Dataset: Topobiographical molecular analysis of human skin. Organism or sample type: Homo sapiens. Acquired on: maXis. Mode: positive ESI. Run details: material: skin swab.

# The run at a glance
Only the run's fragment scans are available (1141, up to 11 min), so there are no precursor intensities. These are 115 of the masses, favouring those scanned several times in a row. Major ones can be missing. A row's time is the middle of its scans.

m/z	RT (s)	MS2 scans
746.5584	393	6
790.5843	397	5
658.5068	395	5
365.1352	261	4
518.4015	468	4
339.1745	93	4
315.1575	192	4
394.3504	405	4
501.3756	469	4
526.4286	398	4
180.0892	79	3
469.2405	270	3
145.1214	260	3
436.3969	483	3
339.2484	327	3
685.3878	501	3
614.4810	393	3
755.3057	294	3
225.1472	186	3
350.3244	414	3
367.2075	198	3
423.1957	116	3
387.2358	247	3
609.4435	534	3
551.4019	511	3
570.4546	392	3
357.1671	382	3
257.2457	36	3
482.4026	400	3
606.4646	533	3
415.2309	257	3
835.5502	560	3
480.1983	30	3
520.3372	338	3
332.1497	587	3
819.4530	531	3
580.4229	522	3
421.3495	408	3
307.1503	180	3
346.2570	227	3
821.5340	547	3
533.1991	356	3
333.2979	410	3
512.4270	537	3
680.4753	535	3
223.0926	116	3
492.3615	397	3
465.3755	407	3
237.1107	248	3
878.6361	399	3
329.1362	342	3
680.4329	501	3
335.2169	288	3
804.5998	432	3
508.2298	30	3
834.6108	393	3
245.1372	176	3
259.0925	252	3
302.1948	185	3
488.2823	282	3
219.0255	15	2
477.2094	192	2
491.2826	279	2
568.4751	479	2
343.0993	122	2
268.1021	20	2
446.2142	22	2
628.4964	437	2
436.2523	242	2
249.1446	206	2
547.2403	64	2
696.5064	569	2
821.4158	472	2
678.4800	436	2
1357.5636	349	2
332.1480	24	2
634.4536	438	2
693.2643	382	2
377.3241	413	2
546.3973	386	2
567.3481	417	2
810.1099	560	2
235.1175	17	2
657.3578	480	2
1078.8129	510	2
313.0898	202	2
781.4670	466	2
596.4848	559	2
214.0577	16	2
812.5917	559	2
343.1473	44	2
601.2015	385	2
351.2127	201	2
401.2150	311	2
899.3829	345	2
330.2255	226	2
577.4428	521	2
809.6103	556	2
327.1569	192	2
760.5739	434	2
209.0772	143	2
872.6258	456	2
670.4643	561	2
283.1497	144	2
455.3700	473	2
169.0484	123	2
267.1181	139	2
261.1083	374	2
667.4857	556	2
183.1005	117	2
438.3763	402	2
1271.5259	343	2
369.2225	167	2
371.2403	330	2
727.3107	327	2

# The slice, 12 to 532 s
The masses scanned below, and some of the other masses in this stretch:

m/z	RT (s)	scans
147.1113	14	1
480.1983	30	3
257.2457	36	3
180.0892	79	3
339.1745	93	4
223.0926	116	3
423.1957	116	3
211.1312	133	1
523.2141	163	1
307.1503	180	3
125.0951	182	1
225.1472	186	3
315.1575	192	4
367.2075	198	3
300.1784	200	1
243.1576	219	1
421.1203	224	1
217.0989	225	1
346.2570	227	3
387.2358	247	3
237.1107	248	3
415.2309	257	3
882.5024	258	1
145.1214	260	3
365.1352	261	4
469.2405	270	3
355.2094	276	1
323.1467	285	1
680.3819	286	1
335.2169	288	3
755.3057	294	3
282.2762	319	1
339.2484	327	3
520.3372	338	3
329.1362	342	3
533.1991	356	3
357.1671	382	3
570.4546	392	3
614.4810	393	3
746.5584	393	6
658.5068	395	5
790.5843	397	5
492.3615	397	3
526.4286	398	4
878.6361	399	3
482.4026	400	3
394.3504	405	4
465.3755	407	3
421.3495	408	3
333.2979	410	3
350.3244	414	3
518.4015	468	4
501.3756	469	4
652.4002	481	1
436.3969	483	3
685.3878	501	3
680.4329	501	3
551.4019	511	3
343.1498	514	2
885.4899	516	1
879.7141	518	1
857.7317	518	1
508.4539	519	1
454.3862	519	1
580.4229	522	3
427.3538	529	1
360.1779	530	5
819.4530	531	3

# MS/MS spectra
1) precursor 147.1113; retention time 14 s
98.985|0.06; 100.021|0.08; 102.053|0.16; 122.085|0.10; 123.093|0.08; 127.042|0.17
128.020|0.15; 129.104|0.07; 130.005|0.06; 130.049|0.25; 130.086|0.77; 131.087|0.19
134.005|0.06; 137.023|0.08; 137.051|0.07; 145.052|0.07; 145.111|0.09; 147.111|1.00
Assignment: Precursor loses C2H7N to 102.053. Ion formula probably C6H15N2O2+.

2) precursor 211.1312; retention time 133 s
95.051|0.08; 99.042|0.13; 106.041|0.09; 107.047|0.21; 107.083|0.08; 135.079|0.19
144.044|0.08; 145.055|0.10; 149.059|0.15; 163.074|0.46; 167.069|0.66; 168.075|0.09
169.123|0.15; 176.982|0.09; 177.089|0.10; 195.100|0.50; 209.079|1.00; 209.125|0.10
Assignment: Ion formula probably C12H19O3+. A better scan would help confirm this.

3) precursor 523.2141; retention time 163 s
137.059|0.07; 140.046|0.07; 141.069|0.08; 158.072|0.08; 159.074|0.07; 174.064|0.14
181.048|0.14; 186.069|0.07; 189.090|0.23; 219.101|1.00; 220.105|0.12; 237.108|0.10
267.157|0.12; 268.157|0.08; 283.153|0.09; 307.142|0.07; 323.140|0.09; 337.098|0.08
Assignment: C26H35O11+; most likely C26H34O11 as [M+H]+. No structure assigned.
Candidates for C26H34O11 [M+H]+, with the chance of each: Isolariciresinol 9-O-glucoside, COc1cc(C2c3cc(O)c(OC)cc3CC(COC3OC(CO)C(O)C(O)C3O)C2CO)ccc1O 0.22; Isolariciresinol 9'-O-glucoside, COc1cc(C2c3cc(O)c(OC)cc3CC(CO)C2COC2OC(CO)C(O)C(O)C2O)ccc1O 0.14; COc1cc2c(cc1O)C(c1cc(OC)c(O)c(OC)c1)C(COC1OCC(O)C(O)C1O)C(CO)C2 0.03; not listed 0.61

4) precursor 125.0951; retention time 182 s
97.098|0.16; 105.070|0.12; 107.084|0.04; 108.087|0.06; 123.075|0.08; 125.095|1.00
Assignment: Precursor loses H2O to 107.084. Ion formula probably C8H13O+.

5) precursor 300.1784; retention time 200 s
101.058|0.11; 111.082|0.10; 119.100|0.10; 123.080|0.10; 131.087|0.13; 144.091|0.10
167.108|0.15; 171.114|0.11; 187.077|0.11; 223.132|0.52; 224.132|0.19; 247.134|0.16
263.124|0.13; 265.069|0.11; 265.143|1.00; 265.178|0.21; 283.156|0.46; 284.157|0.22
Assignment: Ion formula probably C15H26NO5+.

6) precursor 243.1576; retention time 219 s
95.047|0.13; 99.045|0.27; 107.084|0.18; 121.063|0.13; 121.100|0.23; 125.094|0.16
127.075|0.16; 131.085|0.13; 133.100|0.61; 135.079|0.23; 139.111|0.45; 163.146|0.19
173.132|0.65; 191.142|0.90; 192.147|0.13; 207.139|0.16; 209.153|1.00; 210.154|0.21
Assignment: C13H23O4+; most likely C13H22O4 as [M+H]+. No structure assigned.

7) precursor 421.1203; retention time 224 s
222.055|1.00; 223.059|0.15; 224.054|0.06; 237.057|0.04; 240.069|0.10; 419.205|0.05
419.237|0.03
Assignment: Ion formula probably C18H26N2NaO4S2+.

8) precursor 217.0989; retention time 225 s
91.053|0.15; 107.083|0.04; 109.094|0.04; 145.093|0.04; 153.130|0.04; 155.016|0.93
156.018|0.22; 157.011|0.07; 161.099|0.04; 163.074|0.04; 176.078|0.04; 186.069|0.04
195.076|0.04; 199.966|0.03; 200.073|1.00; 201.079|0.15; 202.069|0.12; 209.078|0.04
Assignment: Precursor loses NH3 to 200.073. C9H17N2O2S+; most likely C9H13NO2S as [M+NH4]+. No structure assigned. Some main peaks are unassigned, so the spectrum may be mixed.

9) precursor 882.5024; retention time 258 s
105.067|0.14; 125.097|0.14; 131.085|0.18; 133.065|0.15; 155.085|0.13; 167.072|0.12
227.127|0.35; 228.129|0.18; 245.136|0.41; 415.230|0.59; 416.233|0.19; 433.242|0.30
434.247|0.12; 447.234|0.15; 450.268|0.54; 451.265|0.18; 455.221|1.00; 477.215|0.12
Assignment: Ion formula probably C42H76NO18+.

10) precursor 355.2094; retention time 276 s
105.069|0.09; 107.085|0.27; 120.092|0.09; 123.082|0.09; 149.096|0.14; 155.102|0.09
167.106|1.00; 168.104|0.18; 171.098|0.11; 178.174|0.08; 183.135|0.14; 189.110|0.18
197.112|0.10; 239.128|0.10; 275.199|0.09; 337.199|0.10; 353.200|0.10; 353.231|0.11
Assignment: Precursor loses H2O to 337.199. Ion formula probably C19H31O6+. This spectrum alone may not be enough to confirm it.

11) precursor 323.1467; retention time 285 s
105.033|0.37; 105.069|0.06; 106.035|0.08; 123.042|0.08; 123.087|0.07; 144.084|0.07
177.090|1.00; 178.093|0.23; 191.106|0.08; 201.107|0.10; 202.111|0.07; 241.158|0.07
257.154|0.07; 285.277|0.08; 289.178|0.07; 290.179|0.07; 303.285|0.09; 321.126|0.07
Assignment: Precursor loses C6H10O4 to 177.090. C17H23O6+; most likely C17H22O6 as [M+H]+. No structure assigned. A better scan would help confirm this.

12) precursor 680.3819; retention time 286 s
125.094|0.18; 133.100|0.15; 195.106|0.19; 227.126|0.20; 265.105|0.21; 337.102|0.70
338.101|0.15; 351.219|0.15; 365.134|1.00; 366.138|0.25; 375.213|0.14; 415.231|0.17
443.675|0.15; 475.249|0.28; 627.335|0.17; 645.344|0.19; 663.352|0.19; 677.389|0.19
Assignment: Precursor loses NH3 to 663.352, H2O + NH3 to 645.344. Ion formula probably C32H58NO14+. Another ion of the same compound would help confirm this.

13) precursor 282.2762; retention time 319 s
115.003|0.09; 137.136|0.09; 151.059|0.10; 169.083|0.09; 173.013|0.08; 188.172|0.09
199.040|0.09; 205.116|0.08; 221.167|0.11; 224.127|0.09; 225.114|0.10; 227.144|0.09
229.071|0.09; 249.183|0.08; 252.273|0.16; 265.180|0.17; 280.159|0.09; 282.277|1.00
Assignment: Ion formula probably C18H36NO+. A better scan would help confirm this.

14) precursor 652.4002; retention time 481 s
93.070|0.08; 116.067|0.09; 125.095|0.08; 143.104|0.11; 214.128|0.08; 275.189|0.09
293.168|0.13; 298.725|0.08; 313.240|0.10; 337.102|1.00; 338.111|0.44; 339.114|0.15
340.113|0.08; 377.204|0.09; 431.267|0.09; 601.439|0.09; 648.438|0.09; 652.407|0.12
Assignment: Ion formula C35H58NO10+; adduct and structure open. A better scan would help confirm this.

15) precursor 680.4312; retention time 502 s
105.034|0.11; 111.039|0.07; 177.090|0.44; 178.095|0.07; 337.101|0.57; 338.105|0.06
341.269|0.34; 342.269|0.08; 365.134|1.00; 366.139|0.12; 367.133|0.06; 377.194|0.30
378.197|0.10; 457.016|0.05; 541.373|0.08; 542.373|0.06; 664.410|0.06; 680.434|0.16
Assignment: C37H62NO10+; most likely C37H58O10 as [M+NH4]+. No structure assigned.

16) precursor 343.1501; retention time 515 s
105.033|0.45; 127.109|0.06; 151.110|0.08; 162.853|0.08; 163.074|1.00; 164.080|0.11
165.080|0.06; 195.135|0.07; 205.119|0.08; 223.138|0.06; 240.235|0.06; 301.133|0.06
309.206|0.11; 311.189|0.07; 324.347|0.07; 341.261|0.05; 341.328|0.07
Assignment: [M+H]+ of C20H22O5; a weak lead is Di(propylene glycol) dibenzoate, CC(COCC(C)OC(=O)c1ccccc1)OC(=O)c1ccccc1 or something close to it. A better scan would help confirm this.
Candidates for C20H22O5 [M+H]+, with the chance of each: Di(propylene glycol) dibenzoate, CC(COCC(C)OC(=O)c1ccccc1)OC(=O)c1ccccc1 0.39; 2-(2-benzoyloxypropoxy)propyl benzoate, CC(COC(=O)c1ccccc1)OCC(C)OC(=O)c1ccccc1 0.07; 3-(3-benzoyloxypropoxy)propyl benzoate, O=C(OCCCOCCCOC(=O)c1ccccc1)c1ccccc1 0.07; 2-(1-benzoyloxypropan-2-yloxy)propyl benzoate, CC(COC(=O)c1ccccc1)OC(C)COC(=O)c1ccccc1 0.05; not listed 0.42

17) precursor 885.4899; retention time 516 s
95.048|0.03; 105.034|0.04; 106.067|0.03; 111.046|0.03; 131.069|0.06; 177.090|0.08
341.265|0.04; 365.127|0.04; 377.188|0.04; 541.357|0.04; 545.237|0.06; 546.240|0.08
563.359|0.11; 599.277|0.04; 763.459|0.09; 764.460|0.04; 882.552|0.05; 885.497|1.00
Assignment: C47H74NaO14+; most likely C47H74O14 as [M+Na]+. No structure assigned. Another ion of the same compound would help confirm this.

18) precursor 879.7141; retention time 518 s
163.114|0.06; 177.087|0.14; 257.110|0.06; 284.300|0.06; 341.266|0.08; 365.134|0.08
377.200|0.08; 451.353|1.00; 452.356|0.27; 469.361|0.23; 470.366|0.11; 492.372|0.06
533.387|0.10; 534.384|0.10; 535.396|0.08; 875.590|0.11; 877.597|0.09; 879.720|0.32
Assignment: Ion formula probably C58H96NaO4+. A better scan would help confirm this.

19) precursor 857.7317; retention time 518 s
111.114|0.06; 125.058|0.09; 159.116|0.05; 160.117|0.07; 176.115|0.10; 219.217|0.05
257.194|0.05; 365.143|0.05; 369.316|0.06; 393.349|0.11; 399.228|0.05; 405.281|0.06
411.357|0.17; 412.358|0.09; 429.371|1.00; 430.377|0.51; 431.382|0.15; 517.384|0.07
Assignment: Ion formula probably C58H97O4+. Another ion of the same compound would help confirm this.

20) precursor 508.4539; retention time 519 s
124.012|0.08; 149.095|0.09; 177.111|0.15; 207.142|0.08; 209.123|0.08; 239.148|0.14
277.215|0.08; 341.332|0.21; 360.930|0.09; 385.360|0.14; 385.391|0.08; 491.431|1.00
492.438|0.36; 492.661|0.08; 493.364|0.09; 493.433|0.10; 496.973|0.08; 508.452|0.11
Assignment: [M+NH4]+ of C28H58O6; a weak lead is 2-[2-[2-[2-(2-octadecoxyethoxy)ethoxy]ethoxy]ethoxy]ethanol, CCCCCCCCCCCCCCCCCCOCCOCCOCCOCCOCCO or something close to it. A better scan would help confirm this.
Candidates for C28H58O6 [M+NH4]+, with the chance of each: 2-[2-[2-[2-(2-octadecoxyethoxy)ethoxy]ethoxy]ethoxy]ethanol, CCCCCCCCCCCCCCCCCCOCCOCCOCCOCCOCCO 0.36; not listed 0.64

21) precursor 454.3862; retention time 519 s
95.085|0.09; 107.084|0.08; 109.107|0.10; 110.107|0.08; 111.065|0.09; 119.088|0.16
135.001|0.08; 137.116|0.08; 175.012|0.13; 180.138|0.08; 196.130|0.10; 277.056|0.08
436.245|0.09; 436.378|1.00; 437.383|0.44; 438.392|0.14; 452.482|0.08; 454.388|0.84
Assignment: Ion formula probably C27H52NO4+. A better scan would help confirm this.

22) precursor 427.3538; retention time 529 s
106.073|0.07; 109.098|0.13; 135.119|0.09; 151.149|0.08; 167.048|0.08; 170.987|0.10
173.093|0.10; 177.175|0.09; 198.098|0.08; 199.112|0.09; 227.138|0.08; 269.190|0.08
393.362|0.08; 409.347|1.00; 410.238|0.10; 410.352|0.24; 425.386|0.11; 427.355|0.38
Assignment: Ion formula probably C29H47O2+. A better scan would help confirm this.

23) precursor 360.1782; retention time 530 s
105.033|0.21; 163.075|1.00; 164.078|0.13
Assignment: Likely Di(propylene glycol) dibenzoate, CC(COCC(C)OC(=O)c1ccccc1)OC(=O)c1ccccc1 or a close isomer (C20H22O5, [M+NH4]+). Likely class: Benzene and substituted derivatives.
Candidates for C20H22O5 [M+NH4]+, with the chance of each: Di(propylene glycol) dibenzoate, CC(COCC(C)OC(=O)c1ccccc1)OC(=O)c1ccccc1 0.34; 2-(2-benzoyloxypropoxy)propyl benzoate, CC(COC(=O)c1ccccc1)OCC(C)OC(=O)c1ccccc1 0.14; 2-(1-benzoyloxypropan-2-yloxy)propyl benzoate, CC(COC(=O)c1ccccc1)OC(C)COC(=O)c1ccccc1 0.06; 3-(3-benzoyloxypropoxy)propyl benzoate, O=C(OCCCOCCCOC(=O)c1ccccc1)c1ccccc1 0.04; not listed 0.42

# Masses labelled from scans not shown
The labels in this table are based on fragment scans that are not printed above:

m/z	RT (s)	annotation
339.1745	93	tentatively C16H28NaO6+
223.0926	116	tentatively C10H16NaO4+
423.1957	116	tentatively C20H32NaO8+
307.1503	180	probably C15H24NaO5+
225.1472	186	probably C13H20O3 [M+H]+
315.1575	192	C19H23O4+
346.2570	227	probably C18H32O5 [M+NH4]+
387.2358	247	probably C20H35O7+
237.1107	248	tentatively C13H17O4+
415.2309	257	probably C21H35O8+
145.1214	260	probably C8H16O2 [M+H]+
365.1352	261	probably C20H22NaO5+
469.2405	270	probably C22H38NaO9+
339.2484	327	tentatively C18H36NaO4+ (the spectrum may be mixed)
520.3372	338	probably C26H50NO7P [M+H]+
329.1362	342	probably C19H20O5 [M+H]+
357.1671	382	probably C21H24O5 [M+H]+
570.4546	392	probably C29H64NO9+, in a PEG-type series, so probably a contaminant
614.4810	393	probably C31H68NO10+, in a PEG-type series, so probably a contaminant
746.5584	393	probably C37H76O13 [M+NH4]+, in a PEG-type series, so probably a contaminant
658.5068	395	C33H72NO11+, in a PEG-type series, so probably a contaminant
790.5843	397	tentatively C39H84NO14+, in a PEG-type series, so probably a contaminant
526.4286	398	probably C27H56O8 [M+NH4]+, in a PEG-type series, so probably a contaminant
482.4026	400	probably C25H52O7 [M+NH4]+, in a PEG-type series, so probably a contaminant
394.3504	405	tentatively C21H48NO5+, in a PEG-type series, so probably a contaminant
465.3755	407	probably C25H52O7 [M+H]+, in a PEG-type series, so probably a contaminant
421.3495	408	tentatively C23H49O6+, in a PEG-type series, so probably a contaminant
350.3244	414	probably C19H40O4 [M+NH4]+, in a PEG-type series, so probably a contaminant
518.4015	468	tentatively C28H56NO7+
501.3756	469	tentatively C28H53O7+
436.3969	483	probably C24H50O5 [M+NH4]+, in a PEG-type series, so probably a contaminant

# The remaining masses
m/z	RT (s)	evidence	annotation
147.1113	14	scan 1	tentatively C6H15N2O2+
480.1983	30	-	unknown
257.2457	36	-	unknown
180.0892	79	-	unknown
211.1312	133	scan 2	tentatively C12H19O3+
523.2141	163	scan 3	probably C26H34O11 [M+H]+
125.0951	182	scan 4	tentatively C8H13O+
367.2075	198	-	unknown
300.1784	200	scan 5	tentatively C15H26NO5+
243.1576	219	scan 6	probably C13H22O4 [M+H]+
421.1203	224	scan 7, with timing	probably [2M+Na]+ of the molecule that gives 217.0989 (C9H13NO2S)
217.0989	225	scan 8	probably C9H13NO2S [M+NH4]+ (the spectrum may be mixed)
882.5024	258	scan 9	tentatively C42H76NO18+
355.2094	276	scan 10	tentatively C19H31O6+
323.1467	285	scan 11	probably C17H22O6 [M+H]+
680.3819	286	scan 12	tentatively C32H58NO14+
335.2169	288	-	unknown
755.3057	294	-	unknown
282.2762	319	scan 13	tentatively C18H36NO+
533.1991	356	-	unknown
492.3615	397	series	likely a PEG-type polymer or detergent, one of a series with steps of C2H4O
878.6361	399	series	likely a PEG-type polymer or detergent, one of a series with steps of C2H4O
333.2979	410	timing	probably [M+H]+ of the molecule that gives 350.3244 (C19H40O4), in a PEG-type series, so probably a contaminant
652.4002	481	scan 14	probably C35H58NO10+
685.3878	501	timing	probably [M+Na]+ of the molecule that gives 680.4329 (C37H58O10)
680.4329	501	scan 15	probably C37H58O10 [M+NH4]+
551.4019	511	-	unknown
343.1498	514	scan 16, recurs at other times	tentatively Di(propylene glycol) dibenzoate or an isomer, C20H22O5 [M+H]+, usually a lab contaminant (perhaps background, or a peak's tail)
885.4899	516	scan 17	probably C47H74O14 [M+Na]+
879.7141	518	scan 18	tentatively C58H96NaO4+
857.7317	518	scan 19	tentatively C58H97O4+
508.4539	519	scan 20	tentatively 2-[2-[2-[2-(2-octadecoxyethoxy)ethoxy]ethoxy]ethoxy]ethanol or an isomer, C28H58O6 [M+NH4]+, usually a lab contaminant
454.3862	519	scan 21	tentatively C27H52NO4+
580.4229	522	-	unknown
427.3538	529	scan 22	tentatively C29H47O2+
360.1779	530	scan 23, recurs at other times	likely Di(propylene glycol) dibenzoate or an isomer, C20H22O5 [M+NH4]+, usually a lab contaminant (perhaps background, or a peak's tail)
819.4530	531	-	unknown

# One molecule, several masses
- At 225 s, 2 masses probably come from one molecule, C9H13NO2S: 217.0989 [M+NH4]+ and 421.1203 [2M+Na]+.
- At 414 s, 2 masses probably come from one molecule, C19H40O4, in a PEG-type series, so probably a contaminant: 350.3244 [M+NH4]+ and 333.2979 [M+H]+.
- At 501 s, 2 masses probably come from one molecule, C37H58O10: 680.4329 [M+NH4]+ and 685.3878 [M+Na]+.